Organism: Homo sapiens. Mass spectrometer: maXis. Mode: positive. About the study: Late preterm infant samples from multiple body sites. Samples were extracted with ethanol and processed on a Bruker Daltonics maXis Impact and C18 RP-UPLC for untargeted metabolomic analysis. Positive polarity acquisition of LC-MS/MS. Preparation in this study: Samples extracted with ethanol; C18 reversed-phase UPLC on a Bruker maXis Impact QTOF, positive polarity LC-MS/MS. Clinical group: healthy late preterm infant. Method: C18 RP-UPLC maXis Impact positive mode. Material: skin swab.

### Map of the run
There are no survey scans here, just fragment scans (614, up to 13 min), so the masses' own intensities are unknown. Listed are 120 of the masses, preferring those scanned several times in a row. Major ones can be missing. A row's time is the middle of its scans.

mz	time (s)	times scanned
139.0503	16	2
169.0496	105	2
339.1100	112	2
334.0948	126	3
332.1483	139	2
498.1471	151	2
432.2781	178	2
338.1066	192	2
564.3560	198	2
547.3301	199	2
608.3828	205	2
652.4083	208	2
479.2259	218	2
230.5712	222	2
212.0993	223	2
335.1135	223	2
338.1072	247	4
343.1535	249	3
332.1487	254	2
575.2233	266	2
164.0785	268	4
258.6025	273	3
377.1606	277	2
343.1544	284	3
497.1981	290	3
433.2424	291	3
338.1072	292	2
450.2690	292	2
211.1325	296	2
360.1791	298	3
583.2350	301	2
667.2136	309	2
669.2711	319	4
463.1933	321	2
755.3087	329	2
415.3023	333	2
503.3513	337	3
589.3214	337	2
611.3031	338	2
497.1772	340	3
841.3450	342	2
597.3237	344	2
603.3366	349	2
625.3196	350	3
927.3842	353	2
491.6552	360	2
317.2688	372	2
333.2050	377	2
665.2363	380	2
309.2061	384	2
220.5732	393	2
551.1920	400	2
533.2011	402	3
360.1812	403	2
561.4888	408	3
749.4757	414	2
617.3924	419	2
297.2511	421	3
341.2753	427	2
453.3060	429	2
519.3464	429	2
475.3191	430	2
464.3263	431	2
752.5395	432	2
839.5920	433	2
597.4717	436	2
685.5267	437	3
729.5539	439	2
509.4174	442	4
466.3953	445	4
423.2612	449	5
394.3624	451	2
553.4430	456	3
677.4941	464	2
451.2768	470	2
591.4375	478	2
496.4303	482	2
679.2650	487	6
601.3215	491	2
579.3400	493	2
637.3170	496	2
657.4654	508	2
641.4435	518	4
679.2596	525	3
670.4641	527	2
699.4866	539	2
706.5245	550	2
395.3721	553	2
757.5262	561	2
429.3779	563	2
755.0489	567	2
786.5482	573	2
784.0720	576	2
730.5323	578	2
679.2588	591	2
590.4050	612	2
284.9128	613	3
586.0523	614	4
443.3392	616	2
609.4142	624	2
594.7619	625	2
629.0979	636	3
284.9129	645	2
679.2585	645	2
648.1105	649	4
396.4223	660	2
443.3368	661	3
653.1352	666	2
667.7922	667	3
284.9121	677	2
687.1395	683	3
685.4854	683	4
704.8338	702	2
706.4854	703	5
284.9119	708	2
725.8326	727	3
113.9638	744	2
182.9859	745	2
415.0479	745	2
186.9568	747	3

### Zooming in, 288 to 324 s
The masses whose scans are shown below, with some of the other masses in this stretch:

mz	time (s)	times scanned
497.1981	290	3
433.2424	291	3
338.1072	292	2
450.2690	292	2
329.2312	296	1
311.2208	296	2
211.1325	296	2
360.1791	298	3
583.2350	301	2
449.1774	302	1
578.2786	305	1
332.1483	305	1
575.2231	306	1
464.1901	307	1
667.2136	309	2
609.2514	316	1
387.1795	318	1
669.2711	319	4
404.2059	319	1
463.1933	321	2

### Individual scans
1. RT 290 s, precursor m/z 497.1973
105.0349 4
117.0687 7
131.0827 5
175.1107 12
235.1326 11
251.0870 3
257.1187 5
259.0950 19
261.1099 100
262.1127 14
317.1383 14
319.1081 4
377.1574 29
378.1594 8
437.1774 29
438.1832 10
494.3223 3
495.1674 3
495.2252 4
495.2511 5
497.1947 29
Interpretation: Ion C22H34NaO11+, likely [M+Na]+ of C22H34O11; structure open. A better scan would help confirm this. (p = 0.81).
Peak assignments: m/z 105.0349 C7H5O+ | m/z 257.1187 C16H17O3+ | m/z 317.1383 C16H22NaO5+ | m/z 437.1774 C20H30NaO9+ | m/z 497.1947 precursor

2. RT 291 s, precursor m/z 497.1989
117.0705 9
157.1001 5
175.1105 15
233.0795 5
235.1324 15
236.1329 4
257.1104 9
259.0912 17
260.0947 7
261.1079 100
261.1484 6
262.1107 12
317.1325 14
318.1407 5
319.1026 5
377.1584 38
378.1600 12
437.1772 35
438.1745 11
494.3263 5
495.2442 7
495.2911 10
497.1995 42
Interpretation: Ion C22H34NaO11+, likely [M+Na]+ of C22H34O11; structure open. A better scan would help confirm this. (p = 0.86).
Peak assignments: m/z 117.0705 C9H9+ | m/z 261.1079 C13H18NaO4+ | m/z 437.1772 C20H30NaO9+ | m/z 497.1995 precursor

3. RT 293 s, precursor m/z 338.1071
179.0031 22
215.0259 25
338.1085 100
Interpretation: Ion formula probably C18H18NaO5+. What was isolated is the M+1 isotope of that ion.

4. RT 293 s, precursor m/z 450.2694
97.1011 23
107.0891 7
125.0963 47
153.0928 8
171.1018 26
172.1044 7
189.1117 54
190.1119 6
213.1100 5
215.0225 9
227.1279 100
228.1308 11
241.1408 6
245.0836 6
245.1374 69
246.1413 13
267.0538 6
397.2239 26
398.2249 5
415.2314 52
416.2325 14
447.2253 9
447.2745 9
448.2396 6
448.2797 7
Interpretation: Ion formula probably C21H40NO9+.
Peak assignments: m/z 97.1011 C7H13+ | m/z 125.0963 C8H13O+ | m/z 153.0928 C9H13O2+ | m/z 171.1018 C9H15O3+ | m/z 189.1117 C9H17O4+ | m/z 213.1100 C11H17O4+ | m/z 227.1279 C12H19O4+ | m/z 245.1374 C12H21O5+ | m/z 397.2239 C21H33O7+ | m/z 415.2314 C21H35O8+

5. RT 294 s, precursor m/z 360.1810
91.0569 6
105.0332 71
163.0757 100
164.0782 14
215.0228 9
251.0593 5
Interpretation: [M+NH4]+ of C20H22O5; best candidate, uncertain: Di(propylene glycol) dibenzoate, CC(COCC(C)OC(=O)c1ccccc1)OC(=O)c1ccccc1. (p = 0.62). Class: Benzene and substituted derivatives.
Ranked candidates for C20H22O5 [M+NH4]+: Di(propylene glycol) dibenzoate, CC(COCC(C)OC(=O)c1ccccc1)OC(=O)c1ccccc1, p=0.62 | 2-(2-benzoyloxypropoxy)propyl benzoate, CC(COC(=O)c1ccccc1)OCC(C)OC(=O)c1ccccc1, p=0.14 | 2-(1-benzoyloxypropan-2-yloxy)propyl benzoate, CC(COC(=O)c1ccccc1)OC(C)COC(=O)c1ccccc1, p=0.06 | 3-(3-benzoyloxypropoxy)propyl benzoate, O=C(OCCCOCCCOC(=O)c1ccccc1)c1ccccc1, p=0.04 | not listed, p=0.14
Peak assignments: m/z 105.0332 C7H5O+ | m/z 163.0757 C10H11O2+

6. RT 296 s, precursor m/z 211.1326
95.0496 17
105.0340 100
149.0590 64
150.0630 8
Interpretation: Ion C12H19O3+, likely [M+H]+ of C12H18O3; structure open. (p = 0.84).
Peak assignments: m/z 95.0496 C6H7O+ | m/z 105.0340 C7H5O+ | m/z 149.0590 C9H9O2+

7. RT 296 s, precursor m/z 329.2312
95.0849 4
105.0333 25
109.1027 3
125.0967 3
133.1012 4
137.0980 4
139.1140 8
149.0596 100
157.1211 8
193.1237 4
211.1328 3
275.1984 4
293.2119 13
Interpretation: A weak lead: FA 18:2;O3, C18H32O5, [M+H]+. (p = 0.57).
Peak assignments: m/z 105.0333 C7H5O+ | m/z 137.0980 C9H13O+ | m/z 149.0596 C9H9O2+ | m/z 157.1211 C9H17O2+ | m/z 275.1984 C18H27O2+ | m/z 293.2119 C18H29O3+

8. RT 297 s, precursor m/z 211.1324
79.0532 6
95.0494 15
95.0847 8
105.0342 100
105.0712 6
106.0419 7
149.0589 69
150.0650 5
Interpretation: Ion C12H19O3+, likely [M+H]+ of C12H18O3; structure open. (p = 0.85).
Peak assignments: m/z 79.0532 C6H7+ | m/z 95.0494 C6H7O+ | m/z 95.0847 C7H11+ | m/z 105.0342 C7H5O+ | m/z 105.0712 C8H9+ | m/z 149.0589 C9H9O2+

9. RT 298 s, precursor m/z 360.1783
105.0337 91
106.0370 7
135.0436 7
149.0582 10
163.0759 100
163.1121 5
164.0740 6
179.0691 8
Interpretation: [M+NH4]+ of C20H22O5; best candidate, uncertain: Di(propylene glycol) dibenzoate, CC(COCC(C)OC(=O)c1ccccc1)OC(=O)c1ccccc1. (p = 0.62).
Ranked candidates for C20H22O5 [M+NH4]+: Di(propylene glycol) dibenzoate, CC(COCC(C)OC(=O)c1ccccc1)OC(=O)c1ccccc1, p=0.62 | 2-(2-benzoyloxypropoxy)propyl benzoate, CC(COC(=O)c1ccccc1)OCC(C)OC(=O)c1ccccc1, p=0.14 | 2-(1-benzoyloxypropan-2-yloxy)propyl benzoate, CC(COC(=O)c1ccccc1)OC(C)COC(=O)c1ccccc1, p=0.06 | 3-(3-benzoyloxypropoxy)propyl benzoate, O=C(OCCCOCCCOC(=O)c1ccccc1)c1ccccc1, p=0.04 | not listed, p=0.14
Peak assignments: m/z 105.0337 C7H5O+ | m/z 135.0436 C8H7O2+ | m/z 149.0582 C9H9O2+ | m/z 163.0759 C10H11O2+ | m/z 163.1121 C11H15O+ | m/z 179.0691 C10H11O3+

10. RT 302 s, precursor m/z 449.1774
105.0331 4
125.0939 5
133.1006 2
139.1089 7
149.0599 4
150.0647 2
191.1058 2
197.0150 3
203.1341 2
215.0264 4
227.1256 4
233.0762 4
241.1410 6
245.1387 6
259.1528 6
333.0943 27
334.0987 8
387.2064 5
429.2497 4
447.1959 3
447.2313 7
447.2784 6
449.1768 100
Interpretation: Ion formula probably C21H30NaO9+. (p = 0.73).
Peak assignments: m/z 125.0939 C6H14NaO+ | m/z 139.1089 C7H16NaO+ | m/z 149.0599 C9H9O2+ | m/z 233.0762 C11H14NaO4+ | m/z 241.1410 C11H22NaO4+ | m/z 333.0943 C15H18NaO7+ | m/z 449.1768 precursor

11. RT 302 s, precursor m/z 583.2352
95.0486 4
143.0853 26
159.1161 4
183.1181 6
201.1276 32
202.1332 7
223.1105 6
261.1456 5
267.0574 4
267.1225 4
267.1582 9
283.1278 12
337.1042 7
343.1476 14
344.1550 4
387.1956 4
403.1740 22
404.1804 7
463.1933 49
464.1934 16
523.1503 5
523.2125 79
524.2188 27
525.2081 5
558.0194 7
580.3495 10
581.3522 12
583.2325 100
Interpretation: Ion formula probably C26H40NaO13+. (p = 0.58).
Peak assignments: m/z 143.0853 C11H11+ | m/z 183.1181 C14H15+ | m/z 261.1456 C14H22NaO3+ | m/z 283.1278 C16H20NaO3+ | m/z 403.1740 C20H28NaO7+ | m/z 523.2125 C24H36NaO11+ | m/z 583.2325 precursor

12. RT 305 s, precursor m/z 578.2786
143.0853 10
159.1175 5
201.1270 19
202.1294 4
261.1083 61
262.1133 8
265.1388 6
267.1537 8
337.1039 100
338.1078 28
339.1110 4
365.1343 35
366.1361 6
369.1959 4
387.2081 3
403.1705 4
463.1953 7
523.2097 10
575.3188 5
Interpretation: Ion formula C26H44NO13+; adduct and structure open. A better scan would help confirm this. (p = 0.92).
Peak assignments: m/z 143.0853 C11H11+ | m/z 159.1175 C12H15+ | m/z 201.1270 C14H17O+ | m/z 463.1953 C24H31O9+

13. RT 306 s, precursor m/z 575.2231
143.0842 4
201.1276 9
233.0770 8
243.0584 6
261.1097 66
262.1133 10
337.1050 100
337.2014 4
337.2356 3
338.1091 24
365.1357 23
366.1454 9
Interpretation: Ion formula probably C31H36NaO9+. (p = 0.60).
Peak assignments: m/z 233.0770 C11H14NaO4+

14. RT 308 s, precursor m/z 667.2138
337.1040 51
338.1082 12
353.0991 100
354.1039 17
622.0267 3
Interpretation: Ranked ion formulas (unconfirmed): C27H39O19+ 0.10.

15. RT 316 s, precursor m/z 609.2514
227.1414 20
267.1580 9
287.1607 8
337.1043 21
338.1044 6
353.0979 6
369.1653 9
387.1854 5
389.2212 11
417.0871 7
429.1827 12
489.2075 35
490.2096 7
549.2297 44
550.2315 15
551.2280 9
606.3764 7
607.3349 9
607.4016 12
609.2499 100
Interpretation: Ion C28H42NaO13+, likely [M+Na]+ of C28H42O13; structure open. (p = 0.89).
Peak assignments: m/z 287.1607 C16H24NaO3+ | m/z 369.1653 C20H26NaO5+ | m/z 389.2212 C19H33O8+ | m/z 549.2297 C26H38NaO11+ | m/z 609.2499 precursor

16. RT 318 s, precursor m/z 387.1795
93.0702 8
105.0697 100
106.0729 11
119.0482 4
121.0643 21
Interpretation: [M+H]+ of C22H26O6; best candidate, uncertain: Cc1ccc(C2OC3COC(c4ccc(C)cc4)OC3C(C(O)CO)O2)cc1. (p = 0.51).
Ranked candidates for C22H26O6 [M+H]+: Cc1ccc(C2OC3COC(c4ccc(C)cc4)OC3C(C(O)CO)O2)cc1, p=0.51 | Cc1ccc(C2OCC(C3OC(c4ccc(C)cc4)OC3C(O)CO)O2)cc1, p=0.05 | Cc1ccc(C2OCC(C(O)C(O)C3COC(c4ccc(C)cc4)O3)O2)cc1, p=0.04 | not listed, p=0.40
Peak assignments: m/z 93.0702 C7H9+ | m/z 105.0697 C8H9+ | m/z 121.0643 C8H9O+

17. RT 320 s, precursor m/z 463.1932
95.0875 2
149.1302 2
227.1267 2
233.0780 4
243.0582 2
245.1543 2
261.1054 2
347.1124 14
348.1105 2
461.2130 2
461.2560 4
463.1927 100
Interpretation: Ion formula probably C22H32NaO9+. A better scan would help confirm this. (p = 0.79).
Peak assignments: m/z 95.0875 C7H11+ | m/z 233.0780 C11H14NaO4+ | m/z 347.1124 C16H20NaO7+ | m/z 463.1927 precursor

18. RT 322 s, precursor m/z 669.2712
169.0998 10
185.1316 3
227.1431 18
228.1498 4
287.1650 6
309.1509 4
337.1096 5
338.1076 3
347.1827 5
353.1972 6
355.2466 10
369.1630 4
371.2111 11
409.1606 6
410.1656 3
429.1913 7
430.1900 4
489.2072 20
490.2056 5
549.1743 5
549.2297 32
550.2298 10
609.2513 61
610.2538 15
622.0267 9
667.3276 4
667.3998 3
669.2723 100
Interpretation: Ion C30H46NaO15+, likely [M+Na]+ of C30H46O15; structure open. A better scan would help confirm this. (p = 0.71).
Peak assignments: m/z 309.1509 C20H21O3+ | m/z 371.2111 C19H31O7+ | m/z 409.1606 C13H29O14+ | m/z 429.1913 C22H30NaO7+ | m/z 489.2072 C24H34NaO9+ | m/z 549.1743 C21H34NaO15+ | m/z 609.2513 C28H42NaO13+ | m/z 669.2723 precursor

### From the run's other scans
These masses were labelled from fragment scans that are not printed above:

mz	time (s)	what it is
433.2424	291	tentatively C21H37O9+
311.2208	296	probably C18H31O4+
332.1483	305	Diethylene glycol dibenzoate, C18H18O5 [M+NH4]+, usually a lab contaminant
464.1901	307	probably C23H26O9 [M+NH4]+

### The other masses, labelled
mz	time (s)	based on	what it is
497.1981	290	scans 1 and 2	probably C22H34O11 [M+Na]+
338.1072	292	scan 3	perhaps an isotope peak of C18H18NaO5+
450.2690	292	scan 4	tentatively C21H40NO9+
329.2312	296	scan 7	tentatively FA 18:2;O3, C18H32O5 [M+H]+
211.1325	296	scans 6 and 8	probably C12H18O3 [M+H]+
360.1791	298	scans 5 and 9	tentatively Di(propylene glycol) dibenzoate, C20H22O5 [M+NH4]+, usually a lab contaminant
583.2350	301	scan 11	tentatively C26H40NaO13+
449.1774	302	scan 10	tentatively C21H30NaO9+
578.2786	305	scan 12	probably C26H44NO13+
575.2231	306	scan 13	tentatively C31H36NaO9+
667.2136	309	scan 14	not assigned
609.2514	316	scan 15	probably C28H42O13 [M+Na]+
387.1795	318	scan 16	tentatively Cc1ccc(C2OC3COC(c4ccc(C)cc4)OC3C(C(O)CO)O2)cc1, C22H26O6 [M+H]+
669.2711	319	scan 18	probably C30H46O15 [M+Na]+
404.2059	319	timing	probably [M+NH4]+ of the molecule that gives 387.1795 (C22H26O6)
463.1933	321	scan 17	tentatively C22H32NaO9+

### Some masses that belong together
- At 318 s, 2 masses probably come from one molecule, tentatively Cc1ccc(C2OC3COC(c4ccc(C)cc4)OC3C(C(O)CO)O2)cc1 (C22H26O6): 387.1795 [M+H]+ and 404.2059 [M+NH4]+.